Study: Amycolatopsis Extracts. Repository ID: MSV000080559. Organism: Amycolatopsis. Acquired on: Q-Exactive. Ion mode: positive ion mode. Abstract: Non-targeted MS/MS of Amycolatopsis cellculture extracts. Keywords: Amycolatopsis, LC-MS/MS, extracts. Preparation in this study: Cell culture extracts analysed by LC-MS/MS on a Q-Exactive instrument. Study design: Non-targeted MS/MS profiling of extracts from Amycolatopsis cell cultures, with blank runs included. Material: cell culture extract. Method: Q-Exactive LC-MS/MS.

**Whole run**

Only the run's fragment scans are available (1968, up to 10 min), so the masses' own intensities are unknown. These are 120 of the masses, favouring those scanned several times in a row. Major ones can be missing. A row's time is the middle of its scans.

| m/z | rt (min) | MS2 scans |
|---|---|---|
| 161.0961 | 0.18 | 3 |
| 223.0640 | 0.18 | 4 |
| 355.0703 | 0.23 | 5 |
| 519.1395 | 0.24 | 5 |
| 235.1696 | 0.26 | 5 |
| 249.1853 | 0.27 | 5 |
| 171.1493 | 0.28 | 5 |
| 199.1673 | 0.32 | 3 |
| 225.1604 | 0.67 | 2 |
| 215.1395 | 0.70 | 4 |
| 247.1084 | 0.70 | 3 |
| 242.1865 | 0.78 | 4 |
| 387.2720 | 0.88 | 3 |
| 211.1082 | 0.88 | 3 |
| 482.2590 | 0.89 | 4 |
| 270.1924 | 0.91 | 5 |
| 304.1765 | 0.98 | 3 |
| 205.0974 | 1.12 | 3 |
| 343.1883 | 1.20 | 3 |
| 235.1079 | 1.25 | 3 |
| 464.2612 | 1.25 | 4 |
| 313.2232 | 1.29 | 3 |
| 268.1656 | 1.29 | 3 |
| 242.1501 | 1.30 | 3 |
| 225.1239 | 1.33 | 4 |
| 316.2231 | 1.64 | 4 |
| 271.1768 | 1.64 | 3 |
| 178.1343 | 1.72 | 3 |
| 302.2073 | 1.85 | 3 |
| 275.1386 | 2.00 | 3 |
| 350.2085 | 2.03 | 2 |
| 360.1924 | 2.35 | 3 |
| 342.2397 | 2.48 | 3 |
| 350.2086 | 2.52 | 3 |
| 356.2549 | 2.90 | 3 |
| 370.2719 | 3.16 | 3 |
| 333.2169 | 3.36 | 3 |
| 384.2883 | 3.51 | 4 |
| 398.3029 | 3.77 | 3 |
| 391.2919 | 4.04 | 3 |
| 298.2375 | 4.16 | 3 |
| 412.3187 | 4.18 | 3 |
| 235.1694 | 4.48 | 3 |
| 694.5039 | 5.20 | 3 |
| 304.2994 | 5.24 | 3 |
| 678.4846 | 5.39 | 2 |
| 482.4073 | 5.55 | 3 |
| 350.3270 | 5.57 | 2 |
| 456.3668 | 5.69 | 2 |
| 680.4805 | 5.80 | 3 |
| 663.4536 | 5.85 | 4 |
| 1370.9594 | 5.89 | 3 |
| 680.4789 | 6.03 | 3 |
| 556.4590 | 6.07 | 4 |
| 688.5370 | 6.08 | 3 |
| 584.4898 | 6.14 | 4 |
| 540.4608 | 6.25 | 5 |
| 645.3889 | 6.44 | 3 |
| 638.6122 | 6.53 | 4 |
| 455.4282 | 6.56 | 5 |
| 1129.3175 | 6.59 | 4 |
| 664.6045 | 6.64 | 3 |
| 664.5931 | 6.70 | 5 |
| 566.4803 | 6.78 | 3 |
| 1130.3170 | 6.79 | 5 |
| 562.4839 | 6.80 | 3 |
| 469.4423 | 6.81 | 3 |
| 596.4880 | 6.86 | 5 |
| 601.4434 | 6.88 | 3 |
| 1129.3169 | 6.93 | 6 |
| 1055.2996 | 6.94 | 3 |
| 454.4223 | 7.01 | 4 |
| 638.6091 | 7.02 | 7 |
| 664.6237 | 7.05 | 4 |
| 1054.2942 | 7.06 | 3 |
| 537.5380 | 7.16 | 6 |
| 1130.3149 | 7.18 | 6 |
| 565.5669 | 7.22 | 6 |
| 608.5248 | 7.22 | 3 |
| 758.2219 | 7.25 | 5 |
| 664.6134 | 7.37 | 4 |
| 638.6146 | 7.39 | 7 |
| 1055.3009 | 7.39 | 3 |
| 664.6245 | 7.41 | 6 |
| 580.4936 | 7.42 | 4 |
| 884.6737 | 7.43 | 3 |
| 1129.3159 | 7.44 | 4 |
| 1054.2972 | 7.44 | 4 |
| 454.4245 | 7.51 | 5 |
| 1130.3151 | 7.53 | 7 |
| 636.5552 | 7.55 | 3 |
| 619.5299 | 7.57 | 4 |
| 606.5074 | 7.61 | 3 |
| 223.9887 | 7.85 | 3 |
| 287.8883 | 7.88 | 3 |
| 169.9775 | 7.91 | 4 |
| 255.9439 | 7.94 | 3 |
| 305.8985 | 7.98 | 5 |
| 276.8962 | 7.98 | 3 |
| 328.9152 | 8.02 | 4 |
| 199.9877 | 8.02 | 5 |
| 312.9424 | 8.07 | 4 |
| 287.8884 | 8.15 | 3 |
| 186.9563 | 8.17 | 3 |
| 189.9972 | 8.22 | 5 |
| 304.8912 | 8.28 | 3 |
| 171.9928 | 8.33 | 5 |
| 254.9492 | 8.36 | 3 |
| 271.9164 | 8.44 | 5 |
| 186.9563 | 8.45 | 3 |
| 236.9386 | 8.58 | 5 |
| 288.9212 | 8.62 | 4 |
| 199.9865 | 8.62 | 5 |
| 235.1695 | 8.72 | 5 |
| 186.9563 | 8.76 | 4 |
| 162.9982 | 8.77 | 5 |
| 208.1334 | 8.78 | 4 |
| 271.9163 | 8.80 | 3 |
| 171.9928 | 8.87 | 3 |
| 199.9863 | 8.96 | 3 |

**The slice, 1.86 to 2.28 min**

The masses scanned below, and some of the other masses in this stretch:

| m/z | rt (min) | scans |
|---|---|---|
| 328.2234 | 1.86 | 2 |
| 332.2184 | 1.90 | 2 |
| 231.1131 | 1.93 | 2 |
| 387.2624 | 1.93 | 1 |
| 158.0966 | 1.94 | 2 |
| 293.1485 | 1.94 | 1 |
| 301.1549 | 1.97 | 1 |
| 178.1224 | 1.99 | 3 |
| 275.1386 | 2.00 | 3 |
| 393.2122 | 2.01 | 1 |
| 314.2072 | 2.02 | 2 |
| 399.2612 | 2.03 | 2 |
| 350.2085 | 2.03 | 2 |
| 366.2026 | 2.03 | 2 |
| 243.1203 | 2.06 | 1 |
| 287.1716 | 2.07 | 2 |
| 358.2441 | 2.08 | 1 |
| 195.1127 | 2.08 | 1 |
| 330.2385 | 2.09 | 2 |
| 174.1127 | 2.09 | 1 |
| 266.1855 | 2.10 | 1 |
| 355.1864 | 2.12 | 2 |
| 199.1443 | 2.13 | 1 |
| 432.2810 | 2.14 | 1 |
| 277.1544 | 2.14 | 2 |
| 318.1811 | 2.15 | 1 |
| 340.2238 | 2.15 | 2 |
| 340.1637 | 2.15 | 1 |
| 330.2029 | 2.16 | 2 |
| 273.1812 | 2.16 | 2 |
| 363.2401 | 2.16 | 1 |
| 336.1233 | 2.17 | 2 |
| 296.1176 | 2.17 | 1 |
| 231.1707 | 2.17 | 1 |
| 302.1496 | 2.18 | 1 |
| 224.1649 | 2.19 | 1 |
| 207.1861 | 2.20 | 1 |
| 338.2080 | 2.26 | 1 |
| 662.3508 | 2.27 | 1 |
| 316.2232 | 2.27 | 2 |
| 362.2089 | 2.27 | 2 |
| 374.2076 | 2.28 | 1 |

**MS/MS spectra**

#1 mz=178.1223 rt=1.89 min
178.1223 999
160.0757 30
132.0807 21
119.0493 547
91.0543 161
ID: Composition C11H16NO+; not identified further.
Ranked candidates for C11H16NO [M]+:
  trimethyl(phenacyl)azanium, C[N+](C)(C)CC(=O)c1ccccc1 0.19
  [(E)-2-(4-hydroxyphenyl)ethenyl]-trimethylazanium, C[N+](C)(C)C=Cc1ccc(O)cc1 0.06
  trimethyl-(4-methylbenzoyl)azanium, Cc1ccc(C(=O)[N+](C)(C)C)cc1 0.06
  (2-formylphenyl)methyl-trimethylazanium, C[N+](C)(C)Cc1ccccc1C=O 0.04
  not listed 0.65
Fragment ions:
  178.1223 precursor
  119.0493 C8H7O+ (loss of C3H9N)
  91.0543 C7H7+ (loss of C4H9NO)

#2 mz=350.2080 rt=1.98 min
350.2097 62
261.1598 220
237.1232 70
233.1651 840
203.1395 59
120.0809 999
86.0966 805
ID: Tentatively Phe-Ile-Ala, CCC(C)C(NC(=O)C(N)Cc1ccccc1)C(=O)NC(C)C(=O)O or a related isomer (C18H27N3O4, [M+H]+). Likely class: Polypeptides.
Ranked candidates for C18H27N3O4 [M+H]+:
  Phe-Ile-Ala, CCC(C)C(NC(=O)C(N)Cc1ccccc1)C(=O)NC(C)C(=O)O 0.07
  Leu-Phe-Ala, CC(C)CC(N)C(=O)NC(Cc1ccccc1)C(=O)NC(C)C(=O)O 0.06
  Ile-Phe-Ala, CCC(C)C(N)C(=O)NC(Cc1ccccc1)C(=O)NC(C)C(=O)O 0.04
  Phe-Ala-Ile, CCC(C)C(NC(=O)C(C)NC(=O)C(N)Cc1ccccc1)C(=O)O 0.03
  not listed 0.80
Fragment ions:
  350.2097 precursor
  261.1598 C15H21N2O2+ (loss of C3H7NO2)
  237.1232 C12H17N2O3+
  233.1651 C14H21N2O+
  203.1395 C9H19N2O3+
  120.0809 C8H10N+
  86.0966 C5H12N+

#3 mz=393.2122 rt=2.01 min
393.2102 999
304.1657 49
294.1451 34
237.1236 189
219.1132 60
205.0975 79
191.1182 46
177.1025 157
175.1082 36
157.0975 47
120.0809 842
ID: By mass alone: 157.0975 C7H13N2O2+, 120.0809 C8H10N+. Often a marker: 120.0809 (phenylalanine immonium); isomers are possible. Tentative formulas, best first: C19H29N4O5+ 0.09.

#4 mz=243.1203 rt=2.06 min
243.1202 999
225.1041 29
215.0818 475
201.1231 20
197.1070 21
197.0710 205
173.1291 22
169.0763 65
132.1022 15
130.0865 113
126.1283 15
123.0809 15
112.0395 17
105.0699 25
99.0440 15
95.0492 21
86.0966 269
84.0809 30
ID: By mass alone: 105.0699 C8H9+, 86.0966 C5H12N+, 84.0809 C5H10N+. Often a marker: 86.0966 (leucine or isoleucine immonium); isomers are possible.

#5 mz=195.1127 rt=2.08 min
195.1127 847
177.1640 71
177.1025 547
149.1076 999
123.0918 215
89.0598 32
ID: Composition C10H15N2O2+; not identified further.
Fragment ions:
  195.1127 precursor
  177.1025 C10H13N2O+ (loss of H2O)
  149.1076 C9H13N2+ (loss of CH2O2)
  123.0918 C7H11N2+ (loss of C3H4O2)

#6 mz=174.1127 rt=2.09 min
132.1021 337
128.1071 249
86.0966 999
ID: Tentatively N-acetyl-l-leucine, CC(=O)NC(CC(C)C)C(=O)O or a related isomer (C8H15NO3, [M+H]+).
Fragment ions:
  132.1021 C6H14NO2+ (loss of C2H2O)
  128.1071 C7H14NO+ (loss of CH2O2)
  86.0966 C5H12N+ (loss of C3H4O3)

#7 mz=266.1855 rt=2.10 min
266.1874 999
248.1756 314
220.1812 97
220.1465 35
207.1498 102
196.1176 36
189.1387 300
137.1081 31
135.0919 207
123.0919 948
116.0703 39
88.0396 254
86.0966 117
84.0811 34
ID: Ion formula probably C14H24N3O2+. Another ion of the same compound would help confirm this.
Fragment ions:
  266.1874 precursor
  248.1756 C14H22N3O+ (loss of H2O)
  220.1812 C13H22N3+ (loss of CH2O2)
  207.1498 C12H19N2O+ (loss of C2H5NO)
  189.1387 C12H17N2+ (loss of C2H7NO2)
  135.0919 C8H11N2+
  123.0919 C7H11N2+
  116.0703 C5H10NO2+
  88.0396 C3H6NO2+
  86.0966 C5H12N+

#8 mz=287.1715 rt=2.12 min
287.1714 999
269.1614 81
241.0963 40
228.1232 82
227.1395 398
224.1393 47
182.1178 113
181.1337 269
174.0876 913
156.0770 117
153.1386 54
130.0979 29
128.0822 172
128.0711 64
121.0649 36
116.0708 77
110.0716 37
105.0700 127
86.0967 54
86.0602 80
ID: Likely formula C12H22N4O4 ([M+H]+, ion C12H23N4O4+).
Fragment ions:
  287.1714 precursor
  269.1614 C12H21N4O3+ (loss of H2O)
  228.1232 C11H18NO4+ (loss of CH5N3)
  227.1395 C11H19N2O3+ (loss of CH4N2O)
  224.1393 C11H18N3O2+ (loss of CH5NO2)
  182.1178 C10H16NO2+
  181.1337 C10H17N2O+
  174.0876 C6H12N3O3+
  156.0770 C6H10N3O2+
  153.1386 C9H17N2+
  128.0822 C5H10N3O+
  128.0711 C6H10NO2+
  116.0708 C5H10NO2+
  110.0716 C5H8N3+
  105.0700 C8H9+
  86.0967 C5H12N+
  86.0602 C4H8NO+

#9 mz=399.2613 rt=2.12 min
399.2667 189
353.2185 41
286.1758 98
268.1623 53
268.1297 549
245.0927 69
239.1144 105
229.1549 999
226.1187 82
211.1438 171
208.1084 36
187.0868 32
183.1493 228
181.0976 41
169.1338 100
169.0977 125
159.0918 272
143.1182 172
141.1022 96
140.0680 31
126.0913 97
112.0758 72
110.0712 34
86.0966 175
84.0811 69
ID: Likely formula C19H34N4O5 ([M+H]+, ion C19H35N4O5+).
Ranked candidates for C19H34N4O5 [M+H]+:
  CCC(C)C(NC(=O)C1CCCN1C(=O)C(NC(=O)C(C)N)C(C)C)C(=O)O 0.19
  not listed 0.81
Fragment ions:
  353.2185 C17H29N4O4+ (loss of C2H6O)
  286.1758 C13H24N3O4+
  268.1297 C12H18N3O4+
  239.1144 C10H15N4O3+
  229.1549 C11H21N2O3+
  226.1187 C10H16N3O3+
  211.1438 C11H19N2O2+
  183.1493 C10H19N2O+
  181.0976 C9H13N2O2+
  169.1338 C9H17N2O+
  169.0977 C8H13N2O2+
  159.0918 C10H11N2+
  143.1182 C7H15N2O+
  141.1022 C7H13N2O+
  126.0913 C7H12NO+
  112.0758 C6H10NO+
  86.0966 C5H12N+
  84.0811 C5H10N+

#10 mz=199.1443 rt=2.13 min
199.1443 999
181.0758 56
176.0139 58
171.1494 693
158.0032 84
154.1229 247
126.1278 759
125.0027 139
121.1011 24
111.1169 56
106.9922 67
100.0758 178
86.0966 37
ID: Composition C10H19N2O2+; not identified further.
Ranked candidates for C10H18N2O2 [M+H]+:
  3,6-Diisopropylpiperazine-2,5-dione, CC(C)C1NC(=O)C(C(C)C)NC1=O 0.39
  3-ethyl-3-methyl-6-propan-2-ylpiperazine-2,5-dione, CCC1(C)NC(=O)C(C(C)C)NC1=O 0.04
  3-propan-2-yl-6-propylpiperazine-2,5-dione, CCCC1NC(=O)C(C(C)C)NC1=O 0.03
  not listed 0.54
Fragment ions:
  199.1443 precursor
  171.1494 C9H19N2O+ (loss of CO)
  154.1229 C9H16NO+ (loss of CH3NO)
  126.1278 C8H16N+ (loss of C2H3NO2)
  111.1169 C8H15+ (loss of C2H4N2O2)
  100.0758 C5H10NO+ (loss of C5H9NO)
  86.0966 C5H12N+

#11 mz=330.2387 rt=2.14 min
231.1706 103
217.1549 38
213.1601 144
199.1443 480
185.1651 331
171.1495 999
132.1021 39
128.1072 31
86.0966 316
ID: Likely formula C16H31N3O4 ([M+H]+, ion C16H32N3O4+).
Ranked candidates for C16H31N3O4 [M+H]+:
  Val-Val-Ile, CCC(C)C(NC(=O)C(NC(=O)C(N)C(C)C)C(C)C)C(=O)O 0.23
  Val-Val-Leu, CC(C)CC(NC(=O)C(NC(=O)C(N)C(C)C)C(C)C)C(=O)O 0.16
  not listed 0.61
Fragment ions:
  231.1706 C11H23N2O3+ (loss of C5H9NO)
  213.1601 C11H21N2O2+
  199.1443 C10H19N2O2+
  185.1651 C10H21N2O+
  171.1495 C9H19N2O+
  86.0966 C5H12N+

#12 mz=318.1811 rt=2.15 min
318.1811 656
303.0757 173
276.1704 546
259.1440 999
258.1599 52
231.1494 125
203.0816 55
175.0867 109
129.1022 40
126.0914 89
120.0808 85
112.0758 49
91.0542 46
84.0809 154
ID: Composition C17H24N3O3+; not identified further. Likely class: Carboxylic acids and derivatives.
Fragment ions:
  318.1811 precursor
  276.1704 C15H22N3O2+ (loss of C2H2O)
  259.1440 C15H19N2O2+ (loss of C2H5NO)
  258.1599 C15H20N3O+ (loss of C2H4O2)
  231.1494 C14H19N2O+ (loss of C3H5NO2)
  203.0816 C11H11N2O2+
  175.0867 C10H11N2O+
  129.1022 C6H13N2O+
  126.0914 C7H12NO+
  120.0808 C8H10N+
  112.0758 C6H10NO+
  91.0542 C7H7+
  84.0809 C5H10N+

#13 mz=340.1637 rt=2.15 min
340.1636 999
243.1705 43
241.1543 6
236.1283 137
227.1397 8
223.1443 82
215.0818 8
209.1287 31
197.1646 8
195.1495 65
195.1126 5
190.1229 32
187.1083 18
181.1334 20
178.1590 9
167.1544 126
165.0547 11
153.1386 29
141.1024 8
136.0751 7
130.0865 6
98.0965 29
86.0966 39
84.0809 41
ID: Likely formula C17H23N3O3 ([M+Na]+, ion C17H23N3NaO3+). Another ion of the same compound would help confirm this.
Fragment ions:
  340.1636 precursor
  241.1543 C12H21N2O3+ (loss of C5H2NNa)
  236.1283 C13H18NO3+
  227.1397 C11H19N2O3+
  223.1443 C12H19N2O2+
  215.0818 C12H11N2O2+
  209.1287 C11H17N2O2+
  197.1646 C11H21N2O+
  195.1495 C11H19N2O+
  190.1229 C12H16NO+
  187.1083 C8H15N2O3+
  181.1334 C10H17N2O+
  178.1590 C12H20N+
  167.1544 C10H19N2+
  165.0547 C9H9O3+
  153.1386 C9H17N2+
  141.1024 C7H13N2O+
  136.0751 C8H10NO+
  130.0865 C6H12NO2+
  98.0965 C6H12N+
  86.0966 C5H12N+
  84.0809 C5H10N+

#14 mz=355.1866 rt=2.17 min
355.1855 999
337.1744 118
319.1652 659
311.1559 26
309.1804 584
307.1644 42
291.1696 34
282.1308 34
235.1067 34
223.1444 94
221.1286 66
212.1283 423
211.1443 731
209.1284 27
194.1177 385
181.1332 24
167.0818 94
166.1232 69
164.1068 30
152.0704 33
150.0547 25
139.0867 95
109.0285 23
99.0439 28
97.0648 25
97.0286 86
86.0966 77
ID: Likely formula C17H26N2O6 ([M+H]+, ion C17H27N2O6+).
Ranked candidates for C17H26N2O6 [M+H]+:
  CC(C)CC1C(=O)N2CCCC2C2(O)OC(C(=O)O)(C(C)C)C(=O)N12 0.27
  not listed 0.73
Fragment ions:
  355.1855 precursor
  319.1652 C17H23N2O4+ (loss of 2 H2O)
  309.1804 C16H25N2O4+ (loss of CH2O2)
  307.1644 C16H23N2O4+ (loss of CH4O2)
  291.1696 C16H23N2O3+ (loss of CH2O2 + H2O)
  223.1444 C12H19N2O2+
  221.1286 C12H17N2O2+
  212.1283 C11H18NO3+
  211.1443 C11H19N2O2+
  194.1177 C11H16NO2+
  167.0818 C8H11N2O2+
  166.1232 C10H16NO+
  164.1068 C10H14NO+
  152.0704 C8H10NO2+
  139.0867 C7H11N2O+
  97.0286 C5H5O2+
  86.0966 C5H12N+

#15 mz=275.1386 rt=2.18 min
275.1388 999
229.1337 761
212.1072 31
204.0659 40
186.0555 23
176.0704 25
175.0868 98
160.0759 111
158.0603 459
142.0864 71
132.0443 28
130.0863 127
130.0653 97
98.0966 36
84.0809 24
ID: Likely formula C15H18N2O3 ([M+H]+, ion C15H19N2O3+).
Ranked candidates for C15H18N2O3 [M+H]+:
  CC(C)C1NC(C(=O)O)CC12C(=O)Nc1ccccc12 (in silico) 0.16
  not listed 0.84
Fragment ions:
  275.1388 precursor
  229.1337 C14H17N2O+ (loss of CH2O2)
  212.1072 C14H14NO+ (loss of CH5NO2)
  204.0659 C11H10NO3+ (loss of C4H9N)
  175.0868 C10H11N2O+
  160.0759 C10H10NO+
  158.0603 C10H8NO+
  142.0864 C7H12NO2+
  130.0863 C6H12NO2+
  130.0653 C9H8N+
  98.0966 C6H12N+

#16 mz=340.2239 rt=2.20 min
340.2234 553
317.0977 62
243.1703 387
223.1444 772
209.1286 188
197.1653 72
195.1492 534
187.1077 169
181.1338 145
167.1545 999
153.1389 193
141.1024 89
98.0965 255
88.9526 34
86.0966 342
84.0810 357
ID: Likely formula C17H29N3O4 ([M+H]+, ion C17H30N3O4+).
Fragment ions:
  340.2234 precursor
  243.1703 C12H23N2O3+ (loss of C5H7NO)
  223.1444 C12H19N2O2+
  209.1286 C11H17N2O2+
  197.1653 C11H21N2O+
  195.1492 C11H19N2O+
  187.1077 C8H15N2O3+
  181.1338 C10H17N2O+
  167.1545 C10H19N2+
  153.1389 C9H17N2+
  141.1024 C7H13N2O+
  98.0965 C6H12N+
  86.0966 C5H12N+
  84.0810 C5H10N+

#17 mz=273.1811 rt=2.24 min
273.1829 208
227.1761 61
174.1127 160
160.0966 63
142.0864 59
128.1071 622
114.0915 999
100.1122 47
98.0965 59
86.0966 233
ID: Likely formula C13H24N2O4 ([M+H]+, ion C13H25N2O4+). Likely class: Carboxylic acids and derivatives.
Fragment ions:
  273.1829 precursor
  227.1761 C12H23N2O2+ (loss of CH2O2)
  174.1127 C8H16NO3+ (loss of C5H9NO)
  160.0966 C7H14NO3+
  142.0864 C7H12NO2+
  128.1071 C7H14NO+
  114.0915 C6H12NO+
  100.1122 C6H14N+
  98.0965 C6H12N+
  86.0966 C5H12N+

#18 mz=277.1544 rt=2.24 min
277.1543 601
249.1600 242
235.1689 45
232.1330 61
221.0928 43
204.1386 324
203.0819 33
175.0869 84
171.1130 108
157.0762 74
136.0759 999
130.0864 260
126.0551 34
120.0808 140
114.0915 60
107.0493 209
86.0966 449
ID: Level 3: C15H20N2O3 | [M+H]+ | Cyclo(Tyr-Leu) or isomer | N1C(=O)C(Cc2ccc(O)cc2)NC(=O)C1CC(C)C.
Fragment ions:
  277.1543 precursor
  249.1600 C14H21N2O2+ (loss of CO)
  232.1330 C14H18NO2+ (loss of CH3NO)
  204.1386 C13H18NO+ (loss of C2H3NO2)
  171.1130 C8H15N2O2+
  136.0759 C8H10NO+
  114.0915 C6H12NO+
  107.0493 C7H7O+
  86.0966 C5H12N+

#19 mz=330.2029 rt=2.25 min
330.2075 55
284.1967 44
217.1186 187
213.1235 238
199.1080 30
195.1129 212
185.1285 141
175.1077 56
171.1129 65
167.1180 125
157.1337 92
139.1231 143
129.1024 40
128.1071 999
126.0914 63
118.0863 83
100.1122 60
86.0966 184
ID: Likely formula C15H27N3O5 ([M+H]+, ion C15H28N3O5+). Likely class: Carboxylic acids and derivatives.
Fragment ions:
  284.1967 C14H26N3O3+ (loss of CH2O2)
  217.1186 C9H17N2O4+
  213.1235 C10H17N2O3+
  195.1129 C10H15N2O2+
  185.1285 C9H17N2O2+
  175.1077 C7H15N2O3+
  171.1129 C8H15N2O2+
  167.1180 C9H15N2O+
  157.1337 C8H17N2O+
  139.1231 C8H15N2+
  129.1024 C6H13N2O+
  128.1071 C7H14NO+
  126.0914 C7H12NO+
  118.0863 C5H12NO2+
  100.1122 C6H14N+
  86.0966 C5H12N+

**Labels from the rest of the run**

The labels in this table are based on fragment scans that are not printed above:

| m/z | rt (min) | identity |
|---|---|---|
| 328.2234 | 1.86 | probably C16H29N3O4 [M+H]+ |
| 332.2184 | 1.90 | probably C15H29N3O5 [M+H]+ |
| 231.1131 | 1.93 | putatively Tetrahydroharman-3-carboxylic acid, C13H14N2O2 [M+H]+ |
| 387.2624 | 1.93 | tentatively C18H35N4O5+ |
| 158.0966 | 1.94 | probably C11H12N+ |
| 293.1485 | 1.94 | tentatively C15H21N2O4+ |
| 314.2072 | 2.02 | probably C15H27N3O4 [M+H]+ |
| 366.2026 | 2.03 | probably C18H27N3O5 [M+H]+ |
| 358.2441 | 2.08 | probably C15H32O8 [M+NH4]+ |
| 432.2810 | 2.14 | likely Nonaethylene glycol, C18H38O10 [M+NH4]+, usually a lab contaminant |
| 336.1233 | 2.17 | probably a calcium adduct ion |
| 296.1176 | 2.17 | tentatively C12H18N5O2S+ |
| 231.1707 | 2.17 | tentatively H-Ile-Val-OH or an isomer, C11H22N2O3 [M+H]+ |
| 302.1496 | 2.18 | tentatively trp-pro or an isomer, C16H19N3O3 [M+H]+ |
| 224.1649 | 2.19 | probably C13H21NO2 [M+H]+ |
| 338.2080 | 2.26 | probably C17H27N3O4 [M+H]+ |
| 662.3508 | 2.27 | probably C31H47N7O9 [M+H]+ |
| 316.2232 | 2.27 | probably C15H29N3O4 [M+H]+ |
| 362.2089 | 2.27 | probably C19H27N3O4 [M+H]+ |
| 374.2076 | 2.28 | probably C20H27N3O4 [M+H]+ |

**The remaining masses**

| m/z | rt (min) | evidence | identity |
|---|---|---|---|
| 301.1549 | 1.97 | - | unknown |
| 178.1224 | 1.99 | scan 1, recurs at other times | C11H16NO+ (perhaps background, or a peak's tail) |
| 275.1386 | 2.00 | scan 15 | probably C15H18N2O3 [M+H]+ |
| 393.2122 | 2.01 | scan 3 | unknown |
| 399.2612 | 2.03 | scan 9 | probably C19H34N4O5 [M+H]+ |
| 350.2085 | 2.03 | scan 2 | tentatively Phe-Ile-Ala or an isomer, C18H27N3O4 [M+H]+ |
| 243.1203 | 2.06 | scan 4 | unknown |
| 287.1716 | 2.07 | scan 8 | probably C12H22N4O4 [M+H]+ |
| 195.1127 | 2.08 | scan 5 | C10H15N2O2+ |
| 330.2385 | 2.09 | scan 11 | probably C16H31N3O4 [M+H]+ |
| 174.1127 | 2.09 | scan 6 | tentatively N-acetyl-l-leucine or an isomer, C8H15NO3 [M+H]+ |
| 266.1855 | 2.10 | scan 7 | tentatively C14H24N3O2+ |
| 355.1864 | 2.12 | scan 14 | probably C17H26N2O6 [M+H]+ |
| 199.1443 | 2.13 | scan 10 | C10H19N2O2+ |
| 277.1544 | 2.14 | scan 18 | tentatively Cyclo(Tyr-Leu) or an isomer, C15H20N2O3 [M+H]+ |
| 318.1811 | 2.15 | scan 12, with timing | probably [M+H]+ of the molecule that gives 340.1637 (C17H23N3O3) |
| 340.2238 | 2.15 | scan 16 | probably C17H29N3O4 [M+H]+ |
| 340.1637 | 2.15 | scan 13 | probably C17H23N3O3 [M+Na]+ |
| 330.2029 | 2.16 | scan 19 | probably C15H27N3O5 [M+H]+ |
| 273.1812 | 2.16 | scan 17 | probably C13H24N2O4 [M+H]+ |
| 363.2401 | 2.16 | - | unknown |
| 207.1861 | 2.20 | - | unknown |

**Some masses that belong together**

- At 2.15 min, 2 masses probably come from one molecule, C17H23N3O3: 340.1637 [M+Na]+ and 318.1811 [M+H]+.